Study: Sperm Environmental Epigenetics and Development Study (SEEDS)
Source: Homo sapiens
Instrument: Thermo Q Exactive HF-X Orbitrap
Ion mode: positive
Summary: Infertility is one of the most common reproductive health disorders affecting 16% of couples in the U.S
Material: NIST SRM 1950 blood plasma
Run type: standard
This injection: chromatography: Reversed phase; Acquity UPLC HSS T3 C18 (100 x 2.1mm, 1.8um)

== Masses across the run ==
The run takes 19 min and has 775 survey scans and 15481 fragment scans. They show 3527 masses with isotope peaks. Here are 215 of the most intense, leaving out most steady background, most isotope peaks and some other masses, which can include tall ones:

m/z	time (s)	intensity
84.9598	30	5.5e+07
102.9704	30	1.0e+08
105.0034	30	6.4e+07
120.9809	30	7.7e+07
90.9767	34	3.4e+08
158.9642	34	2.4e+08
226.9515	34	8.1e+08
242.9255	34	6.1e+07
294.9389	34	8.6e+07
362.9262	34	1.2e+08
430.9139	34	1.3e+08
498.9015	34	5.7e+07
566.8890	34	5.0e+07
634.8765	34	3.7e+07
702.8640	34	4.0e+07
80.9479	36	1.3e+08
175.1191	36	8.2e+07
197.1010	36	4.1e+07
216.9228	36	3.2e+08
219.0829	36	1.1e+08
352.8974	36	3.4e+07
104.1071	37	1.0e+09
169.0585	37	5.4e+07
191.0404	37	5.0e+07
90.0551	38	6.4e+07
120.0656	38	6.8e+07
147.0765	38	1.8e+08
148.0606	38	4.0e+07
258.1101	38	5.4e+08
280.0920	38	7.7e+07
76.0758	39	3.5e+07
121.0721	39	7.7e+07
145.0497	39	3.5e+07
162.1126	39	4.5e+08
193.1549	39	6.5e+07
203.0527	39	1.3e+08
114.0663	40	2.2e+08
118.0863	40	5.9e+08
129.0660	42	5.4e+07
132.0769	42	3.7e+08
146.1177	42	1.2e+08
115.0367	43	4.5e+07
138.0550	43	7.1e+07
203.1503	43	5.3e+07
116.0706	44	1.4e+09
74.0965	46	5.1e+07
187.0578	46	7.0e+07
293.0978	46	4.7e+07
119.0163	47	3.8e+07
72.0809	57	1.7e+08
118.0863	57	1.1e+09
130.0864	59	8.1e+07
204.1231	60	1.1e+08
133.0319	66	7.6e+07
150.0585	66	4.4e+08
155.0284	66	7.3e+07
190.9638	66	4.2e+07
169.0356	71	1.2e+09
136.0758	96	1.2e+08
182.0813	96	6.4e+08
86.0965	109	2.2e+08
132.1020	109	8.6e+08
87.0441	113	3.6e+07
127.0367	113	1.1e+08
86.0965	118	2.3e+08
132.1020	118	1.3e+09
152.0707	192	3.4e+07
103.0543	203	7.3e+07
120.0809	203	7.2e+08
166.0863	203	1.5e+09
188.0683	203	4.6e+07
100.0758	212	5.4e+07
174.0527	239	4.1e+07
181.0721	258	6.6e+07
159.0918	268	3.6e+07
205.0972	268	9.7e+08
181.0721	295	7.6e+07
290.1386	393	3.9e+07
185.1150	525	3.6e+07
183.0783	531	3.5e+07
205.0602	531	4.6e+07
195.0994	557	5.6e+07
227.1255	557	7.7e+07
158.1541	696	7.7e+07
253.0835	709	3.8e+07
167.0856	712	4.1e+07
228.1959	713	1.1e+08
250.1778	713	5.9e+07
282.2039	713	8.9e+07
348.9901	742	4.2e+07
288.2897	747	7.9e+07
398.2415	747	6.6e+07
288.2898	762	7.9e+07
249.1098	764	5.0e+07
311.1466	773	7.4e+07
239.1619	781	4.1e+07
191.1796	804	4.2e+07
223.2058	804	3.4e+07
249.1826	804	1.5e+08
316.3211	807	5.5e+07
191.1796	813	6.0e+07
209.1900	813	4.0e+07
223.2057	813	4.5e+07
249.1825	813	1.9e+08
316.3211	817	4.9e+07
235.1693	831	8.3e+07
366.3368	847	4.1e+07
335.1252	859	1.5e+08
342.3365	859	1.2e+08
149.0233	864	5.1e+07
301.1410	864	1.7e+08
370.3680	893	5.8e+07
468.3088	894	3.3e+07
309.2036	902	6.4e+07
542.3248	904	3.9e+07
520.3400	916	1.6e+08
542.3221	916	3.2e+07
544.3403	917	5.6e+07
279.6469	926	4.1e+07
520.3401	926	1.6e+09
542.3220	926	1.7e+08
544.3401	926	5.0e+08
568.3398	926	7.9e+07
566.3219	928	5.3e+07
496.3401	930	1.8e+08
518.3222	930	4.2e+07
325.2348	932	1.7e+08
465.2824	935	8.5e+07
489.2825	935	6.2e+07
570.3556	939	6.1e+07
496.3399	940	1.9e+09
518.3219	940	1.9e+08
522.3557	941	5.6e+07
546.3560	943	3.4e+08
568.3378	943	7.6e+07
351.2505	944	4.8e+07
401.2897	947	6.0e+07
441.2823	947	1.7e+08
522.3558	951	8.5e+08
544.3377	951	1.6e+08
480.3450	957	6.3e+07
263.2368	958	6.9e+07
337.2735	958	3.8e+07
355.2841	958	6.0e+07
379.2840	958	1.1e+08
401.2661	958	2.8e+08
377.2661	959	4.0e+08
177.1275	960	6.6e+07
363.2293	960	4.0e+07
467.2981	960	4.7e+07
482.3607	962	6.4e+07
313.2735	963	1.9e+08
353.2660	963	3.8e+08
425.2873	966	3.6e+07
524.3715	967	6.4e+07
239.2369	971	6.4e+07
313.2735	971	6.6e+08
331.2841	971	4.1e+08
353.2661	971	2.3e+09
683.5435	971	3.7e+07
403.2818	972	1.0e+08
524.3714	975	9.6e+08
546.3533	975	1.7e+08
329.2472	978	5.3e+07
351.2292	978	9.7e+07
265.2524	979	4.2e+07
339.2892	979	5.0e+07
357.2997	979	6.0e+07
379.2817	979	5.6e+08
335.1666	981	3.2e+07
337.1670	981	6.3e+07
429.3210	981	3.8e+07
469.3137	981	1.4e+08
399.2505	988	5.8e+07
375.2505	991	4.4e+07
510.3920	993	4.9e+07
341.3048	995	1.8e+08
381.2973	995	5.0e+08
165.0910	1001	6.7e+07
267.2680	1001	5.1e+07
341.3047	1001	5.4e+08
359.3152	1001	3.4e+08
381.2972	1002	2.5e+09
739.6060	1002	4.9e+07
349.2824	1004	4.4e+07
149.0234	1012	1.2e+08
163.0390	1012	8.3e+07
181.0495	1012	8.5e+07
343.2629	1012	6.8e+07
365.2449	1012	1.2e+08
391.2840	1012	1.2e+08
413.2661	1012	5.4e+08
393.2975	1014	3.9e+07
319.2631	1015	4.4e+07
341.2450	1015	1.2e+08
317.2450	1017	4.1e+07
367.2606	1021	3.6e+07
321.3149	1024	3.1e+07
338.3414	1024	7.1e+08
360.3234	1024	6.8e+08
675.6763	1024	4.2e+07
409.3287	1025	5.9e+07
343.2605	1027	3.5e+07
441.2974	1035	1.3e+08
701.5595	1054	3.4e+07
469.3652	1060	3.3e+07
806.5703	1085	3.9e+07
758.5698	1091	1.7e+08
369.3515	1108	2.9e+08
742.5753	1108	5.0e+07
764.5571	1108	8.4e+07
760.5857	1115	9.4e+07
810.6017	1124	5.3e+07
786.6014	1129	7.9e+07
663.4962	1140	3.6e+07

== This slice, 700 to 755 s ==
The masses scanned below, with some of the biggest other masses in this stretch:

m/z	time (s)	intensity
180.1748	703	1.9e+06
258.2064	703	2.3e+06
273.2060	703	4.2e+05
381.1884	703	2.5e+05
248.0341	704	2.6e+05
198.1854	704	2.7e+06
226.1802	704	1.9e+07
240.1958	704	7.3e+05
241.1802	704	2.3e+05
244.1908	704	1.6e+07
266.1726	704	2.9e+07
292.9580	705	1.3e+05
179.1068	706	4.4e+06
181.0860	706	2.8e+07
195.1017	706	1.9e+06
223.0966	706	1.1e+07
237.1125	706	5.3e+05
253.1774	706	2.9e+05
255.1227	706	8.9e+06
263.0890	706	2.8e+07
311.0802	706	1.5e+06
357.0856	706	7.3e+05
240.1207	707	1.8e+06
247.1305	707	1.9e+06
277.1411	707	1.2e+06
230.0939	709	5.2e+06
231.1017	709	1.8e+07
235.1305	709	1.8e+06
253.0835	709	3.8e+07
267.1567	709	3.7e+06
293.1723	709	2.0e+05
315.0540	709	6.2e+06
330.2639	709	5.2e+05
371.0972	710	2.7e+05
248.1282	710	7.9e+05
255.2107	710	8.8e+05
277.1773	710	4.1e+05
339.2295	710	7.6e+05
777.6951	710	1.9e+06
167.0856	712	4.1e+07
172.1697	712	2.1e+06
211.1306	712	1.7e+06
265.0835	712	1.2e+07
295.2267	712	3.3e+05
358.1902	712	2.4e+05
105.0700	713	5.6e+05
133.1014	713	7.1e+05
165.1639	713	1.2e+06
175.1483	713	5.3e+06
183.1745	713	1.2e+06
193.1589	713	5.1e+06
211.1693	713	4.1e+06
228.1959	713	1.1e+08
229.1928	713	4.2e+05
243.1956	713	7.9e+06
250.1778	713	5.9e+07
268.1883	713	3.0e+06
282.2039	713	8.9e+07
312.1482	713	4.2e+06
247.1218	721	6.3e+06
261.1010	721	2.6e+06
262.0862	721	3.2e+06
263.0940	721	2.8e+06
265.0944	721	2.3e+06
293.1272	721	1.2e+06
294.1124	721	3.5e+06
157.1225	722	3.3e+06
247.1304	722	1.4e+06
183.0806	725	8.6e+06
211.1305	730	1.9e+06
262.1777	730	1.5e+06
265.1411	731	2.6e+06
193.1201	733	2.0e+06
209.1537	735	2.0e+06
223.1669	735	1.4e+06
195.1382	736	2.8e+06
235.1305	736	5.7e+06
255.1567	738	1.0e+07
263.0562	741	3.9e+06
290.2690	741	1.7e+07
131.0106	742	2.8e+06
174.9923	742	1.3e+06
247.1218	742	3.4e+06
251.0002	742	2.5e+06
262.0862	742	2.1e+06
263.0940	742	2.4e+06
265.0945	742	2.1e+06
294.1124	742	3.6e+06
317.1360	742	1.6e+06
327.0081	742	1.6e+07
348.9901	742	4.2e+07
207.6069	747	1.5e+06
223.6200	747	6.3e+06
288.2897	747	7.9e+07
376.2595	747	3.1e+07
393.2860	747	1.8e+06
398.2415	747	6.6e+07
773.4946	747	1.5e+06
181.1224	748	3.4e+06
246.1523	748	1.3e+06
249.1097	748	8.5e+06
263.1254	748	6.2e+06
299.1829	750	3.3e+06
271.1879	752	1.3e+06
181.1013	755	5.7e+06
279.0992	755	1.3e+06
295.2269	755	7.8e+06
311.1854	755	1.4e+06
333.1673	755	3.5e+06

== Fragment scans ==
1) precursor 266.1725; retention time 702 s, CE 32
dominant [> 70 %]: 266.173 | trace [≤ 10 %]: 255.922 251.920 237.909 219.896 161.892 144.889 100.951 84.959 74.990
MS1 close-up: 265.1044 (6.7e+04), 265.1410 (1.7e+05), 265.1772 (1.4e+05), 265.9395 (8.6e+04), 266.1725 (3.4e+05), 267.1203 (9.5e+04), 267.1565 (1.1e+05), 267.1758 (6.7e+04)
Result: Composition C13H25NNaO3+; not identified further. Another ion of the same compound would help confirm this.

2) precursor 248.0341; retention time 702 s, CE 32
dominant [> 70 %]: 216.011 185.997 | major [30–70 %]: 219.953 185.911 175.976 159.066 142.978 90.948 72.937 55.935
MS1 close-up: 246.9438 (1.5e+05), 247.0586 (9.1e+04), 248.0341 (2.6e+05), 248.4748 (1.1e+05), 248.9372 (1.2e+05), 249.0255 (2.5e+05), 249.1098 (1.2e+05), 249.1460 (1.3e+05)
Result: Reads as inorganic or metal-containing ion. Estimated probability 0.80.

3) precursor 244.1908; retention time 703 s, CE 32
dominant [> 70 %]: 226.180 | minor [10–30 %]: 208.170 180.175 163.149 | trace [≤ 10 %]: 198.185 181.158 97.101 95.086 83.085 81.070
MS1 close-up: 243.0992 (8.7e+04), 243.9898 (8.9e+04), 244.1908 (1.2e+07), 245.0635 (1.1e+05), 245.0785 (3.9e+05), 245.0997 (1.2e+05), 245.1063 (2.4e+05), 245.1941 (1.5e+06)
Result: Likely formula C13H25NO3 ([M+H]+, ion C13H26NO3+). Estimated probability 0.99. Likely class: Fatty Acyls.
Peak formulas, by exact mass:
81.070: C6H9+
83.085: C6H11+
95.086: C7H11+
97.101: C7H13+
163.149: C12H19+
180.175: C12H22N+
181.158: C12H21O+
198.185: C12H24NO+
208.170: C13H22NO+
226.180: C13H24NO2+
Ranked candidates for C13H25NO3 [M+H]+:
13-amino-13-oxotridecanoic acid, NC(=O)CCCCCCCCCCCC(=O)O (in silico) 0.21
other 0.79

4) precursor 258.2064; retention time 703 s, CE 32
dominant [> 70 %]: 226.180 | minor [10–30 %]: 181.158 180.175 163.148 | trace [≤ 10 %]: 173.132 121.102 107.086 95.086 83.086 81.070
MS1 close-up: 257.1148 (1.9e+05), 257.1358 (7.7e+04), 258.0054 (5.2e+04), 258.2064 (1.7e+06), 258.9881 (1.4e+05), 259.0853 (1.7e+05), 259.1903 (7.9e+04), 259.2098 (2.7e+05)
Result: Composition C14H28NO3+; not identified further. Estimated probability 1.00. Likely class: Fatty Acyls.
Peak formulas, by exact mass:
81.070: C6H9+
83.086: C6H11+
95.086: C7H11+
107.086: C8H11+
121.102: C9H13+
163.148: C12H19+
173.132: C13H17+
180.175: C12H22N+
181.158: C12H21O+
226.180: C13H24NO2+

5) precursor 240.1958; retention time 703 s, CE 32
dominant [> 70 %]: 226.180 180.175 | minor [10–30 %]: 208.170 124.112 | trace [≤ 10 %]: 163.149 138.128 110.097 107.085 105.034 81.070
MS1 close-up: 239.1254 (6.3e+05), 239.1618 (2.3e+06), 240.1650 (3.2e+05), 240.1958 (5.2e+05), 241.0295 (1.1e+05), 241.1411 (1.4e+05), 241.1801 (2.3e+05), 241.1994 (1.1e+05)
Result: Composition C14H26NO2+; not identified further. Estimated probability 0.99.
Peak formulas, by exact mass:
81.070: C6H9+
105.034: C7H5O+
107.085: C8H11+
110.097: C7H12N+
124.112: C8H14N+
138.128: C9H16N+
163.149: C12H19+
180.175: C12H22N+
208.170: C13H22NO+
226.180: C13H24NO2+

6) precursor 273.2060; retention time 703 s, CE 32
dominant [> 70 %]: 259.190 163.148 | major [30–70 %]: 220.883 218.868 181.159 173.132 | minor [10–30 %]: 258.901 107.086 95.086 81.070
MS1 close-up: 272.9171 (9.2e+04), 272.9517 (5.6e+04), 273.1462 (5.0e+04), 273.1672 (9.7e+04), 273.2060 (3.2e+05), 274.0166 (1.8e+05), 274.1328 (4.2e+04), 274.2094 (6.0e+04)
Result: Likely formula C15H28O4 ([M+H]+, ion C15H29O4+). Estimated probability 0.97.
Peak formulas, by exact mass:
81.070: C6H9+
95.086: C7H11+
107.086: C8H11+
163.148: C12H19+
173.132: C13H17+
181.159: C12H21O+
259.190: C14H27O4+
Ranked candidates for C15H28O4 [M+H]+:
Dimethyl brassylate, COC(=O)CCCCCCCCCCCC(=O)OC 0.17
13-ethoxy-13-oxotridecanoic acid, CCOC(=O)CCCCCCCCCCCC(=O)O 0.05
14-methoxy-14-oxotetradecanoic acid, COC(=O)CCCCCCCCCCCCC(=O)O 0.03
other 0.75

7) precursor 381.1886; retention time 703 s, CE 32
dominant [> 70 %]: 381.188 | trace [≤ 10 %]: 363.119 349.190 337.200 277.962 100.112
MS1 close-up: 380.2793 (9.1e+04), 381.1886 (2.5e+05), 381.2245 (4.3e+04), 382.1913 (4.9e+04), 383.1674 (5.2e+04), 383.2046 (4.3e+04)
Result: Neutral losses: CO2 to 337.200. Small ions: 100.112 C6H14N+.

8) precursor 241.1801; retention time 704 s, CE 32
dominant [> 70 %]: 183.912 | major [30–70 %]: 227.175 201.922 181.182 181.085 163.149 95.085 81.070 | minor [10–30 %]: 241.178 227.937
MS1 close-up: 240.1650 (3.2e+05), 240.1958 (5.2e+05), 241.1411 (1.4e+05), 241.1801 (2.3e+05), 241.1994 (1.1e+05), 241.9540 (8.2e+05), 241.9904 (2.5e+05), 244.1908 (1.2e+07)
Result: Composition C14H25O3+; not identified further. Another ion of the same compound would help confirm this. Much of the strong signal is not assigned to this ion. The spectrum may be mixed.

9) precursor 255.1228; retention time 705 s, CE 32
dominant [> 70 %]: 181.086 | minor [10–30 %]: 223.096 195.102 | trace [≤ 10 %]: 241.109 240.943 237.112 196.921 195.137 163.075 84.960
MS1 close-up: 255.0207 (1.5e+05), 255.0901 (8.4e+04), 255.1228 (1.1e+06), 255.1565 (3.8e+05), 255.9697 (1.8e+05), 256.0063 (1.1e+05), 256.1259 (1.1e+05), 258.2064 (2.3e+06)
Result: Likely formula C13H18O5 ([M+H]+, ion C13H19O5+). Estimated probability 0.95.
Peak formulas, by exact mass:
181.086: C10H13O3+
195.102: C11H15O3+
223.096: C12H15O4+

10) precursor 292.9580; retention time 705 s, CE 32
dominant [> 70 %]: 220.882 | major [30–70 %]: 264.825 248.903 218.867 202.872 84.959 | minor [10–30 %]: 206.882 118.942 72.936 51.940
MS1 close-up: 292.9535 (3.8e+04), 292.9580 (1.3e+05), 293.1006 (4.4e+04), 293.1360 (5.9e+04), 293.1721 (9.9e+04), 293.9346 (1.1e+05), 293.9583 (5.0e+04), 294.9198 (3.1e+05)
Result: Reads as inorganic or metal-containing ion. Estimated probability 0.65. The spectrum may be mixed.

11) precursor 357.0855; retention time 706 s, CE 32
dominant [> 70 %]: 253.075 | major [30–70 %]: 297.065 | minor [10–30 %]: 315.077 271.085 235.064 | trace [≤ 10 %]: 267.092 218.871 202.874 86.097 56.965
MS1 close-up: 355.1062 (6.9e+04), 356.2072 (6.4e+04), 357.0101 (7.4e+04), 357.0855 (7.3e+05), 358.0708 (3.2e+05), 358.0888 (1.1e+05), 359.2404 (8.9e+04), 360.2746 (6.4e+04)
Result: Neutral losses: C2H4O2 to 297.065, C3H2O3 to 271.085.

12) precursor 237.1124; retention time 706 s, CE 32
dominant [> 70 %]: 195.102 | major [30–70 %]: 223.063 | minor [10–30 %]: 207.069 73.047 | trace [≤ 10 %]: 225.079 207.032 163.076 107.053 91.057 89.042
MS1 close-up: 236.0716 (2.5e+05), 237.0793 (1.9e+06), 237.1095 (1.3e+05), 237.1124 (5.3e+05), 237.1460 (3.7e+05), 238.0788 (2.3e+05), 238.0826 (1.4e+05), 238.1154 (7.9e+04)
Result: Composition C13H17O4+; not identified further. Another ion of the same compound would help confirm this. Estimated probability 0.93.
Peak formulas, by exact mass:
163.076: C10H11O2+
195.102: C11H15O3+

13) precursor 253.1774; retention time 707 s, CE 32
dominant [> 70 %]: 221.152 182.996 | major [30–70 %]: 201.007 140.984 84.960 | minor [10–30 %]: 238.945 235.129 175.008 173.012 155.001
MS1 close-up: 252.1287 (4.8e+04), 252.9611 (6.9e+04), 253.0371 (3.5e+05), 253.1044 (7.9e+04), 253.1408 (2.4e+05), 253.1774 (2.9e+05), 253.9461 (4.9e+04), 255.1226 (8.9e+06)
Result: Neutral losses: CH4O to 221.152. The spectrum may be mixed.

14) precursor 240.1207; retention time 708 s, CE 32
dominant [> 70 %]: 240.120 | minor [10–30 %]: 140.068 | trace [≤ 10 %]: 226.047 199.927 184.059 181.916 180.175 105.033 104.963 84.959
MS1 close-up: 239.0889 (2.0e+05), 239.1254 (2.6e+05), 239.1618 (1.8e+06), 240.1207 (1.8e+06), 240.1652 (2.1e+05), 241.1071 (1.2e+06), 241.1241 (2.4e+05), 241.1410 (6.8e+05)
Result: Neutral losses: C4H8 to 184.059. Small ions: 105.033 C7H5O+. Often a marker: 105.033 (benzoyl); isomers are possible.

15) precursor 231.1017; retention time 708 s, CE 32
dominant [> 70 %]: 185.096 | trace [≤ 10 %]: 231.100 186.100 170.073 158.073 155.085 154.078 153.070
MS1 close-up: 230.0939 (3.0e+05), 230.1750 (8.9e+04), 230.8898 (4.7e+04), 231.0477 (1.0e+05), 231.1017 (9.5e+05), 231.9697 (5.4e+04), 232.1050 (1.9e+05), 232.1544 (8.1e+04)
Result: Composition C14H15O3+; not identified further. Estimated probability 1.00. Likely class: Naphthalenes.
Peak formulas, by exact mass:
185.096: C13H13O+
231.100: C14H15O3+ precursor

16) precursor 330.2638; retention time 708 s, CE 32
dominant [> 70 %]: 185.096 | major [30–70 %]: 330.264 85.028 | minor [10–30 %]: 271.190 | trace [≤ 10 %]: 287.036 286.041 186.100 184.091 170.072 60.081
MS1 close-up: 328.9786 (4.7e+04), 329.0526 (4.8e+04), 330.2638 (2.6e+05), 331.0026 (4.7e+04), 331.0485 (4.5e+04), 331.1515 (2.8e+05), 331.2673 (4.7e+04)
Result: Lipid: CAR 11:0 (C18H35NO4, [M+H]+).
Peak formulas, by exact mass:
60.081: C3H10N+
85.028: C4H5O2+
271.190: C15H27O4+
330.264: C18H36NO4+ precursor

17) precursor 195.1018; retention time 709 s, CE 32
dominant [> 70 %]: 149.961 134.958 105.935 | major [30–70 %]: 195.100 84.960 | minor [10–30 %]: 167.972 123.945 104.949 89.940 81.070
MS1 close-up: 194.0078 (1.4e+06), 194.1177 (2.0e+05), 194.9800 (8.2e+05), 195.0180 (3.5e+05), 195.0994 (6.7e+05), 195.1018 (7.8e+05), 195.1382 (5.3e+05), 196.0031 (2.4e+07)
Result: Tentative composition C11H15O3+. The call may need more than this one scan. Much of the strong signal is not assigned to this ion. The spectrum may be mixed.

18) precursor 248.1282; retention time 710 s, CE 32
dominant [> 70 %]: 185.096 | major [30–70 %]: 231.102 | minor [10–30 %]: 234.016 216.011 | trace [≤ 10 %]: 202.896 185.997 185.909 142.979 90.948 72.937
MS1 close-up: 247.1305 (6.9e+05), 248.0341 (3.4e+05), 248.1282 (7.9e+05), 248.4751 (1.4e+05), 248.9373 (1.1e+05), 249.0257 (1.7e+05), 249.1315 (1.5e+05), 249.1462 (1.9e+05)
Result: Likely formula C14H14O3 ([M+NH4]+, ion C14H18NO3+). Estimated probability 1.00. Likely class: Naphthalenes.
Peak formulas, by exact mass:
185.096: C13H13O+
231.102: C14H15O3+

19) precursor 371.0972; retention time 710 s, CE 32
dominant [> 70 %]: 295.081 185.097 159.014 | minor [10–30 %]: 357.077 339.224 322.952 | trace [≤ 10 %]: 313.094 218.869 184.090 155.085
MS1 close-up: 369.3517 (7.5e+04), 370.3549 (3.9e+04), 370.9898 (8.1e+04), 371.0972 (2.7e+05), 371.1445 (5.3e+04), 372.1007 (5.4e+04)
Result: Candidate ion formulas, none certain: C16H19O10+, score 0.94. Assuming C16H19O10+: peaks explained: 295.081 C14H15O7+, 185.097 C13H13O+, 155.085 C12H11+.

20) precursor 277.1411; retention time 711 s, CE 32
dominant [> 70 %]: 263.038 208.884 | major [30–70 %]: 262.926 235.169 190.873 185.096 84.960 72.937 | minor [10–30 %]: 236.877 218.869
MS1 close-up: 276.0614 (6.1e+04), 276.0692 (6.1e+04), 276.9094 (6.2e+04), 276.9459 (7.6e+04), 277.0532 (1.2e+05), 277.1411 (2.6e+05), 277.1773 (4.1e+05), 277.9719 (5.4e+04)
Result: Reads as inorganic or metal-containing ion. Estimated probability 0.80. The spectrum may be mixed.

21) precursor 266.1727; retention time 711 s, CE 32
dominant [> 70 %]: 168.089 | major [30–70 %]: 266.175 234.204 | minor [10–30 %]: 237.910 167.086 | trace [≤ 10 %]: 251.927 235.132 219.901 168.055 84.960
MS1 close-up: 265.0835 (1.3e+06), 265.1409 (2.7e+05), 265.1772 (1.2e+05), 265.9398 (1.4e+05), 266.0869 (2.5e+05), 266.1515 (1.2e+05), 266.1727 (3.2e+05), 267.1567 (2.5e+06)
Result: Elutes with scan 3, and together they fit one molecule, C13H25NO3, as [M+H]+ there and [M+Na]+ here. The ion is then C13H25NNaO3+.

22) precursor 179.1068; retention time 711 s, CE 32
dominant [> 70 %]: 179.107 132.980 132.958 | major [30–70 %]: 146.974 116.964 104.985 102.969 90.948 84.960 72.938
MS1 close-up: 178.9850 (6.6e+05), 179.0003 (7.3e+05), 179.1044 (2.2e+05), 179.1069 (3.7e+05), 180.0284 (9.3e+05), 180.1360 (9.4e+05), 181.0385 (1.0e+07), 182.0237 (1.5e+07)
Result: Composition C11H15O2+; not identified further. This scan alone may not settle the call. Much of the strong signal is not assigned to this ion. The spectrum may be mixed.

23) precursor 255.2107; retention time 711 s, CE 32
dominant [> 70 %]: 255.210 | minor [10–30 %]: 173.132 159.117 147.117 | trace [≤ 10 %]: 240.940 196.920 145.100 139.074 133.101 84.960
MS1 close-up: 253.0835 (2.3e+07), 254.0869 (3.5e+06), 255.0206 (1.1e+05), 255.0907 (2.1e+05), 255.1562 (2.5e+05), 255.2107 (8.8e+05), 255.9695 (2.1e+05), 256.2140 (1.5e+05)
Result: Composition C19H27+; not identified further. Another ion of the same compound would help confirm this. Estimated probability 0.98.
Peak formulas, by exact mass:
133.101: C10H13+
145.100: C11H13+
147.117: C11H15+
159.117: C12H15+
173.132: C13H17+
255.210: C19H27+ precursor

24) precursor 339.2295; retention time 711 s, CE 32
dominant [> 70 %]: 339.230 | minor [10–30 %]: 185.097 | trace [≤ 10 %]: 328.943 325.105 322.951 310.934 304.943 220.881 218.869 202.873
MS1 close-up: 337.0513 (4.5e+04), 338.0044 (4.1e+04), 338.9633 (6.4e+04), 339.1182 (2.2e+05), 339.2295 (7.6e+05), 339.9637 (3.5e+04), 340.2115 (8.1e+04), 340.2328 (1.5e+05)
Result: Candidate ion formulas, none certain: C16H36O5P+, score 0.16.

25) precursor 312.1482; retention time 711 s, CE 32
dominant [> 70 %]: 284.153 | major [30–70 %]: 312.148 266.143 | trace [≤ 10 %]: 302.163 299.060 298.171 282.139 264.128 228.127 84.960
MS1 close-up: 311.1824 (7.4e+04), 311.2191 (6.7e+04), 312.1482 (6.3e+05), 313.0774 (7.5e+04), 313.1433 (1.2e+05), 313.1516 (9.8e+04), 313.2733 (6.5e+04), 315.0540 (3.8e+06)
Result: Reads as calcium adduct ion (CaC14H26NO4+). Estimated probability 0.62.

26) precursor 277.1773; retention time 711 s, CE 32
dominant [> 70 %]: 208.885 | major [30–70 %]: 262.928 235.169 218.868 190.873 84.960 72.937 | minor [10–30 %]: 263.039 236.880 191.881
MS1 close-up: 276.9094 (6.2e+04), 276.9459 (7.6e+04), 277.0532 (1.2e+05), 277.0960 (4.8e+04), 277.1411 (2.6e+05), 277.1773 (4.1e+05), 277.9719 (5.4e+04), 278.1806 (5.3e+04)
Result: Reads as inorganic or metal-containing ion. Estimated probability 0.80. The spectrum may be mixed.

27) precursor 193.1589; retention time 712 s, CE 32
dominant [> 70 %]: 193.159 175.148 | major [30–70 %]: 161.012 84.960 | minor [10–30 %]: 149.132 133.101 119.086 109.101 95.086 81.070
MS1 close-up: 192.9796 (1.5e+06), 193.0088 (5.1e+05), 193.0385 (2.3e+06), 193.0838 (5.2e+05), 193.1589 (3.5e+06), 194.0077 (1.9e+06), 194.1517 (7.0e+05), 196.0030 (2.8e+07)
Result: Composition C13H21O+; not identified further. Estimated probability 0.94.
Peak formulas, by exact mass:
81.070: C6H9+
95.086: C7H11+
109.101: C8H13+
119.086: C9H11+
133.101: C10H13+
149.132: C11H17+
175.148: C13H19+
193.159: C13H21O+ precursor

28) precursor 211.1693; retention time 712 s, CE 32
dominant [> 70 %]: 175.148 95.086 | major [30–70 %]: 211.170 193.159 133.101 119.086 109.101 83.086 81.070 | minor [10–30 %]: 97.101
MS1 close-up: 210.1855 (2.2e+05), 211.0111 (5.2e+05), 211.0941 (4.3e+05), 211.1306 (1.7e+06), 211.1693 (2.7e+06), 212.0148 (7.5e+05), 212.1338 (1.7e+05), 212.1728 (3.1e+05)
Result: Composition C13H23O2+; not identified further. Estimated probability 1.00.
Peak formulas, by exact mass:
81.070: C6H9+
83.086: C6H11+
95.086: C7H11+
97.101: C7H13+
109.101: C8H13+
133.101: C10H13+
175.148: C13H19+
193.159: C13H21O+
211.170: C13H23O2+ precursor

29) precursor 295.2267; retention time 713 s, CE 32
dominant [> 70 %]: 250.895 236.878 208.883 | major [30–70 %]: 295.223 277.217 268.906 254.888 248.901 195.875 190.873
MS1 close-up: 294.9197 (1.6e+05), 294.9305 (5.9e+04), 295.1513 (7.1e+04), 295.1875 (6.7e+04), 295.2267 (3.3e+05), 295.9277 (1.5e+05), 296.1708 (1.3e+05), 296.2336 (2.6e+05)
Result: Neutral losses: H2O to 277.217. The spectrum may be mixed.

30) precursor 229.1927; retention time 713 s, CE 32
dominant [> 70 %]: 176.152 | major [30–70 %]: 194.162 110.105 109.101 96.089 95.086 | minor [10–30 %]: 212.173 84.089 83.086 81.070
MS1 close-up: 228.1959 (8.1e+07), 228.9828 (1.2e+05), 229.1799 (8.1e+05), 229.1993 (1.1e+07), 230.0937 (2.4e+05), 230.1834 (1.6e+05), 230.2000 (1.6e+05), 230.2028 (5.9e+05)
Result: Small ions: 109.101 C8H13+, 95.086 C7H11+, 83.086 C6H11+, 81.070 C6H9+. The spectrum may be mixed.

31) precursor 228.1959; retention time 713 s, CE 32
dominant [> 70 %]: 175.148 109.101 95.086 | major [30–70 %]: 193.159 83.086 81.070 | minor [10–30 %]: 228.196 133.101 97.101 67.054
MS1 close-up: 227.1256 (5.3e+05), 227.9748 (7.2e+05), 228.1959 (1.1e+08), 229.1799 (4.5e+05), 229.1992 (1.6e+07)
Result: Comes out with scan 28, and together they fit one molecule, C13H22O2, as [M+H]+ there and [M+NH4]+ here. So this ion is probably C13H26NO2+.
Peak formulas, by exact mass:
67.054: C5H7+
81.070: C6H9+
83.086: C6H11+
95.086: C7H11+
97.101: C7H13+
109.101: C8H13+
133.101: C10H13+
175.148: C13H19+
193.159: C13H21O+
228.196: C13H26NO2+ precursor

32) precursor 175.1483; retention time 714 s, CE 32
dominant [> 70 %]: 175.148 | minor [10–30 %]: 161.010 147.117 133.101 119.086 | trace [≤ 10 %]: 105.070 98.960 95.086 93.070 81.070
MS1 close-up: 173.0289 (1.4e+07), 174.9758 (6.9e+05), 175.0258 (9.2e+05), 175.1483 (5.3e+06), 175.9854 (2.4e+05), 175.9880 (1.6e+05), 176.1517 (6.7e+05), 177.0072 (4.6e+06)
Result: Elutes with scan 28, and together they fit one molecule, C13H22O2, as [M+H]+ there and [M+H-2H2O]+ here. The ion is then C13H19+.
Peak formulas, by exact mass:
81.070: C6H9+
93.070: C7H9+
95.086: C7H11+
105.070: C8H9+
119.086: C9H11+
133.101: C10H13+
147.117: C11H15+
175.148: C13H19+ precursor
Ranked candidates for C13H20O [M+H-H2O]+:
2,5,5-trimethyl-1,3,6,7-tetrahydronaphthalen-2-ol, CC1(O)CC=C2C(=CCCC2(C)C)C1 0.12
CC1=CC2=CC(O)CC(C)(C)C2CC1 (in silico) 0.03
other 0.85

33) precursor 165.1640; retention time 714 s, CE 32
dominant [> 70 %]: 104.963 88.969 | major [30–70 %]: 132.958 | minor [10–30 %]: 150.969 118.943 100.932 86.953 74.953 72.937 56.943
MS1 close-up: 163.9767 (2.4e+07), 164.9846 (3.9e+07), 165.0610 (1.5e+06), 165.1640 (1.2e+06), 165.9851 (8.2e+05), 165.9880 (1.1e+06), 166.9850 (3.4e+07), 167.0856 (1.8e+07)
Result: Composition C12H21+; not identified further. Another ion of the same compound would help confirm this. Much of the strong signal is not assigned to this ion. The spectrum may be mixed.

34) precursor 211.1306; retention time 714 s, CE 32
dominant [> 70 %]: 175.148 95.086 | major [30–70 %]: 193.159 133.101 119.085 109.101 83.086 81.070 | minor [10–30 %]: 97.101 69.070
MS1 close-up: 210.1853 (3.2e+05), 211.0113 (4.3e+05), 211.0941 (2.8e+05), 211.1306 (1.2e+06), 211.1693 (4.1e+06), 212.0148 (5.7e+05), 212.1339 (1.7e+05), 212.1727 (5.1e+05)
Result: Tentative composition C10H20NaO3+. Estimated probability 0.88. The spectrum may be mixed.
Peak formulas, by exact mass:
69.070: C5H9+
81.070: C6H9+
83.086: C6H11+
95.086: C7H11+
97.101: C7H13+
109.101: C8H13+
119.085: C9H11+
133.101: C10H13+
Ranked candidates for C10H20O3 [M+Na]+:
3-Hydroxydecanoic acid, CCCCCCCC(O)CC(=O)O 0.08
10-Hydroxydecanoic acid, O=C(O)CCCCCCCCCO 0.06
2-hydroxydecanoic acid, CCCCCCCCC(O)C(=O)O 0.04
other 0.82

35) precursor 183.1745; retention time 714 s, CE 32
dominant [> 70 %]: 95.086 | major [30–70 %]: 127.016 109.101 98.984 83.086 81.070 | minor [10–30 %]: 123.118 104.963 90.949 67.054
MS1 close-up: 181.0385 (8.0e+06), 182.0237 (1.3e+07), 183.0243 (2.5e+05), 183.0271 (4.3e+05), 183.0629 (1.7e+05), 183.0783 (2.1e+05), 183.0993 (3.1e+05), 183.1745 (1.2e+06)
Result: Composition C12H23O+; not identified further. Estimated probability 1.00.
Peak formulas, by exact mass:
67.054: C5H7+
81.070: C6H9+
83.086: C6H11+
95.086: C7H11+
109.101: C8H13+
123.118: C9H15+

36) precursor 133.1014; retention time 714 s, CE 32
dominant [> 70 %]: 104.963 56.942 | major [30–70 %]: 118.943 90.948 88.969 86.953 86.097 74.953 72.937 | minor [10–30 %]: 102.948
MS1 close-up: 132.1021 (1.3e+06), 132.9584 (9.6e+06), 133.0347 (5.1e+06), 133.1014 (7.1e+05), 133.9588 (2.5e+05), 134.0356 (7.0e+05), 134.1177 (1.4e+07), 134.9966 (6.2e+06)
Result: Unknown. The spectrum may be mixed.

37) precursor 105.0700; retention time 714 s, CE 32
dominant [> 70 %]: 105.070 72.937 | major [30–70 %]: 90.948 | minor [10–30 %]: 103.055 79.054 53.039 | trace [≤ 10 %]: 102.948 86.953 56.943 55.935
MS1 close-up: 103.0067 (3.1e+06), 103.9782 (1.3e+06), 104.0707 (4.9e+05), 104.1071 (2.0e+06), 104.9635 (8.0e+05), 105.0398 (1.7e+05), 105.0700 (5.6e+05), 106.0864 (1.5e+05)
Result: Composition C8H9+; not identified further. The spectrum may be mixed.

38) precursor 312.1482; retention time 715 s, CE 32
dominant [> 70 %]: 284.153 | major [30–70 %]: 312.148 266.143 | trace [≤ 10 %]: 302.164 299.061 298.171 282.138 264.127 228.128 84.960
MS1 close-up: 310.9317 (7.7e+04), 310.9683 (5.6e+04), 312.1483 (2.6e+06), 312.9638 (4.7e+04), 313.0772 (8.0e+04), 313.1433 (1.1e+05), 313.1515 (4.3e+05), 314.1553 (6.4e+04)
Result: Reads as calcium adduct ion (CaC14H26NO4+). Estimated probability 0.62.

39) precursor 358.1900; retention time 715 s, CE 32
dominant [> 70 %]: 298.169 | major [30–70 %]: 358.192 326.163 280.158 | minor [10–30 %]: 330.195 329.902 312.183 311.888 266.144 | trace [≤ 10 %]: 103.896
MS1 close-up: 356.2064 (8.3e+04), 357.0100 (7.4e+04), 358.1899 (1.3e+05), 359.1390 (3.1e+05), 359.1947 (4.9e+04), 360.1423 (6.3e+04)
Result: Neutral losses: CO to 330.195, CH4O to 326.163, C2H4O2 to 298.169.

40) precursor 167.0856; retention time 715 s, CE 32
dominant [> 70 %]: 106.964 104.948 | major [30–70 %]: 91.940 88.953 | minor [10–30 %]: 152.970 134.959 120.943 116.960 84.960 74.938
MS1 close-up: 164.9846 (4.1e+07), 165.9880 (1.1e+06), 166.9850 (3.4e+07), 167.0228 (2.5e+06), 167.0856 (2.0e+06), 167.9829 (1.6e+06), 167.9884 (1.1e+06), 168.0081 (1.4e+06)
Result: Reads as inorganic or metal-containing ion. Estimated probability 0.80. The spectrum may be mixed.

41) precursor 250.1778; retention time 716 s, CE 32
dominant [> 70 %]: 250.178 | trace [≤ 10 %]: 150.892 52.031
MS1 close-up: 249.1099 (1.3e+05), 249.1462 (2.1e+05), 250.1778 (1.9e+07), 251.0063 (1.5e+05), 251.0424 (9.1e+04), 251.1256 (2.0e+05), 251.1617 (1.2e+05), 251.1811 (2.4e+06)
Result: Composition C13H25NNaO2+; not identified further. Another ion of the same compound would help confirm this.

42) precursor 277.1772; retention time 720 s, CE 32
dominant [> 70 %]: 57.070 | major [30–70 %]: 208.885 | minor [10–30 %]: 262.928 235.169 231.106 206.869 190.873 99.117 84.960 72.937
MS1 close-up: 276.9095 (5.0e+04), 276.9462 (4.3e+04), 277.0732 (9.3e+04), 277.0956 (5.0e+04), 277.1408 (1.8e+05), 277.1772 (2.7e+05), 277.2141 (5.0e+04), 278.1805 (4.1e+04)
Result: Reads as inorganic or metal-containing ion. This scan alone may not settle the call. Estimated probability 0.78. The spectrum may be mixed.

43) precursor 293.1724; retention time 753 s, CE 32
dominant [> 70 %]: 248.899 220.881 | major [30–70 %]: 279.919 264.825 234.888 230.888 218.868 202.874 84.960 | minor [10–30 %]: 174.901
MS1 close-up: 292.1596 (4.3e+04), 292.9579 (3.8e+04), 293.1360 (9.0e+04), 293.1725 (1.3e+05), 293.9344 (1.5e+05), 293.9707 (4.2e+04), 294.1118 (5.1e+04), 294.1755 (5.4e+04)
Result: Reads as inorganic or metal-containing ion. Estimated probability 0.80.

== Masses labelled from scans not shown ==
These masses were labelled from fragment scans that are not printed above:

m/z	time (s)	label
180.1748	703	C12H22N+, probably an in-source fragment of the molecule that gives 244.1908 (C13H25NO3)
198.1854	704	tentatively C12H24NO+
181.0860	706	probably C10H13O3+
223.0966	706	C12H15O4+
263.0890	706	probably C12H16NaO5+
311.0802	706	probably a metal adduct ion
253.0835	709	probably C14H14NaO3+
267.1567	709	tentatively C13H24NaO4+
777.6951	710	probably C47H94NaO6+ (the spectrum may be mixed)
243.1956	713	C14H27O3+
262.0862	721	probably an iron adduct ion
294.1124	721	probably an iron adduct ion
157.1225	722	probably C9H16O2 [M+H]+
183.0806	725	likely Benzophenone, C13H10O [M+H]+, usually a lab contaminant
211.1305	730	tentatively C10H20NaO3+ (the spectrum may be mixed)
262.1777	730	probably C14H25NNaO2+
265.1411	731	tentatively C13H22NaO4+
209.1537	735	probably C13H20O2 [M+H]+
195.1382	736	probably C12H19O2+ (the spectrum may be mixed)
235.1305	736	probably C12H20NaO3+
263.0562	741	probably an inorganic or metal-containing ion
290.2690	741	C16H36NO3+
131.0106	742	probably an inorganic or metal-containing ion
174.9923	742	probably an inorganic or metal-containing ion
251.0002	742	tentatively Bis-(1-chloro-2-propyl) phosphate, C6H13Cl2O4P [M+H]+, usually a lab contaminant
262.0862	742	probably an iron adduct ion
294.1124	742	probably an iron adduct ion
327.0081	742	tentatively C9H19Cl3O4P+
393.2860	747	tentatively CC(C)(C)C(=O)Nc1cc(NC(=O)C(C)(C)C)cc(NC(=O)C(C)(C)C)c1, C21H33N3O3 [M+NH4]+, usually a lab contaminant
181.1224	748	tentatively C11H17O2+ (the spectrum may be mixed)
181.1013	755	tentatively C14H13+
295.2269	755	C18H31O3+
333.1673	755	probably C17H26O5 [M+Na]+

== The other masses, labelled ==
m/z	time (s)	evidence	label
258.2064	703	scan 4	C14H28NO3+
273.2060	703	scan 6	probably C15H28O4 [M+H]+
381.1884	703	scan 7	unassigned
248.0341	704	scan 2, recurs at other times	probably an inorganic or metal-containing ion (perhaps background, or a peak's tail)
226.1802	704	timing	probably [M+H-H2O]+ of the molecule that gives 244.1908 (C13H25NO3)
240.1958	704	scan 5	C14H26NO2+
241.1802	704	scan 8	probably C14H25O3+ (the spectrum may be mixed)
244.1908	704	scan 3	probably C13H25NO3 [M+H]+
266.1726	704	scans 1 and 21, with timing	probably [M+Na]+ of the molecule that gives 244.1908 (C13H25NO3)
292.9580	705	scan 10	probably an inorganic or metal-containing ion
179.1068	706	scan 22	probably C11H15O2+ (the spectrum may be mixed)
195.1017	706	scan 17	tentatively C11H15O3+ (the spectrum may be mixed)
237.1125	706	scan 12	probably C13H17O4+
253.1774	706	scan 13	unassigned
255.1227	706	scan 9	probably C13H18O5 [M+H]+
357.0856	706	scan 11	unassigned
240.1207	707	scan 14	unassigned
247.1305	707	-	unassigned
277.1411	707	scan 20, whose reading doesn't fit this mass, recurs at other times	unassigned (perhaps background, or a peak's tail)
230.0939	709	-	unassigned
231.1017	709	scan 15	C14H15O3+
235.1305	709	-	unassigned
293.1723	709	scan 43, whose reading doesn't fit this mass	unassigned
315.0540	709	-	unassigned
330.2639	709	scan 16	CAR 11:0, C18H35NO4 [M+H]+
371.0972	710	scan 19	unassigned
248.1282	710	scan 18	probably C14H14O3 [M+NH4]+
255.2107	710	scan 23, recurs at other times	probably C19H27+ (perhaps background, or a peak's tail)
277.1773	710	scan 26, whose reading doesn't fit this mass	unassigned
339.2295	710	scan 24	unassigned
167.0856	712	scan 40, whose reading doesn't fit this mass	unassigned
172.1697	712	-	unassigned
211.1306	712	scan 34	tentatively C10H20NaO3+ (the spectrum may be mixed)
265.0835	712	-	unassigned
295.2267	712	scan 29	unassigned
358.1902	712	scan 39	unassigned
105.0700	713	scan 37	probably C8H9+ (the spectrum may be mixed)
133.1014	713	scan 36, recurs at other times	unassigned (perhaps background, or a peak's tail)
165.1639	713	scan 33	probably C12H21+ (the spectrum may be mixed)
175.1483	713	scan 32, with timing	probably [M+H-2H2O]+ of the molecule that gives 228.1959 (C13H22O2)
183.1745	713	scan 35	C12H23O+
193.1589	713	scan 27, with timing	probably [M+H-H2O]+ of the molecule that gives 228.1959 (C13H22O2)
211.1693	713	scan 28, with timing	probably [M+H]+ of the molecule that gives 228.1959 (C13H22O2)
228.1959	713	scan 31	C13H26NO2+, which with 211.1693, 193.1589 and 175.1483 fits [M+NH4]+ of C13H22O2
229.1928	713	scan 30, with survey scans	probably an isotope peak of 228.1959
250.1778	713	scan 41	probably C13H25NNaO2+
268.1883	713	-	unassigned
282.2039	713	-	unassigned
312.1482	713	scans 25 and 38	probably a calcium adduct ion
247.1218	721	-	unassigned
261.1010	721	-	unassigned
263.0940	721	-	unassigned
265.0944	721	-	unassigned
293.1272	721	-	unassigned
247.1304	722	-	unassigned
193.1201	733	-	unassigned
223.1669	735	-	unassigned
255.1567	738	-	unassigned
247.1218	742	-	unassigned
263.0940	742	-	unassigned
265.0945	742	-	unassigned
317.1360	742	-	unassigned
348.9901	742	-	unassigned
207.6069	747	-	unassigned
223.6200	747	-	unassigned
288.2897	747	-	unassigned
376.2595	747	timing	probably [M+H]+ of the molecule that gives 393.2860 (C21H33N3O3), usually a lab contaminant
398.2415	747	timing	probably [M+Na]+ of the molecule that gives 393.2860 (C21H33N3O3), usually a lab contaminant
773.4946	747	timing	probably [2M+Na]+ of the molecule that gives 393.2860 (C21H33N3O3), usually a lab contaminant
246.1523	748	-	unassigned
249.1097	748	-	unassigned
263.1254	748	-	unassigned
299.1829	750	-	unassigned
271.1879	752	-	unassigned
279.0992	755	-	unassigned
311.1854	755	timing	probably [M+H]+ of the molecule that gives 333.1673 (C17H26O5)

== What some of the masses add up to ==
- At 704 s, 4 masses probably come from one molecule, C13H25NO3: 244.1908 [M+H]+, 266.1726 [M+Na]+, 226.1802 [M+H-H2O]+ and 180.1748 fragment.
- At 713 s, 4 masses probably come from one molecule, C13H22O2: 228.1959 [M+NH4]+, 211.1693 [M+H]+, 193.1589 [M+H-H2O]+ and 175.1483 [M+H-2H2O]+.
- At 747 s, 4 masses probably come from one molecule, tentatively CC(C)(C)C(=O)Nc1cc(NC(=O)C(C)(C)C)cc(NC(=O)C(C)(C)C)c1 (C21H33N3O3), usually a lab contaminant: 393.2860 [M+NH4]+, 376.2595 [M+H]+, 398.2415 [M+Na]+ and 773.4946 [2M+Na]+.
- At 755 s, 2 masses probably come from one molecule, C17H26O5: 333.1673 [M+Na]+ and 311.1854 [M+H]+.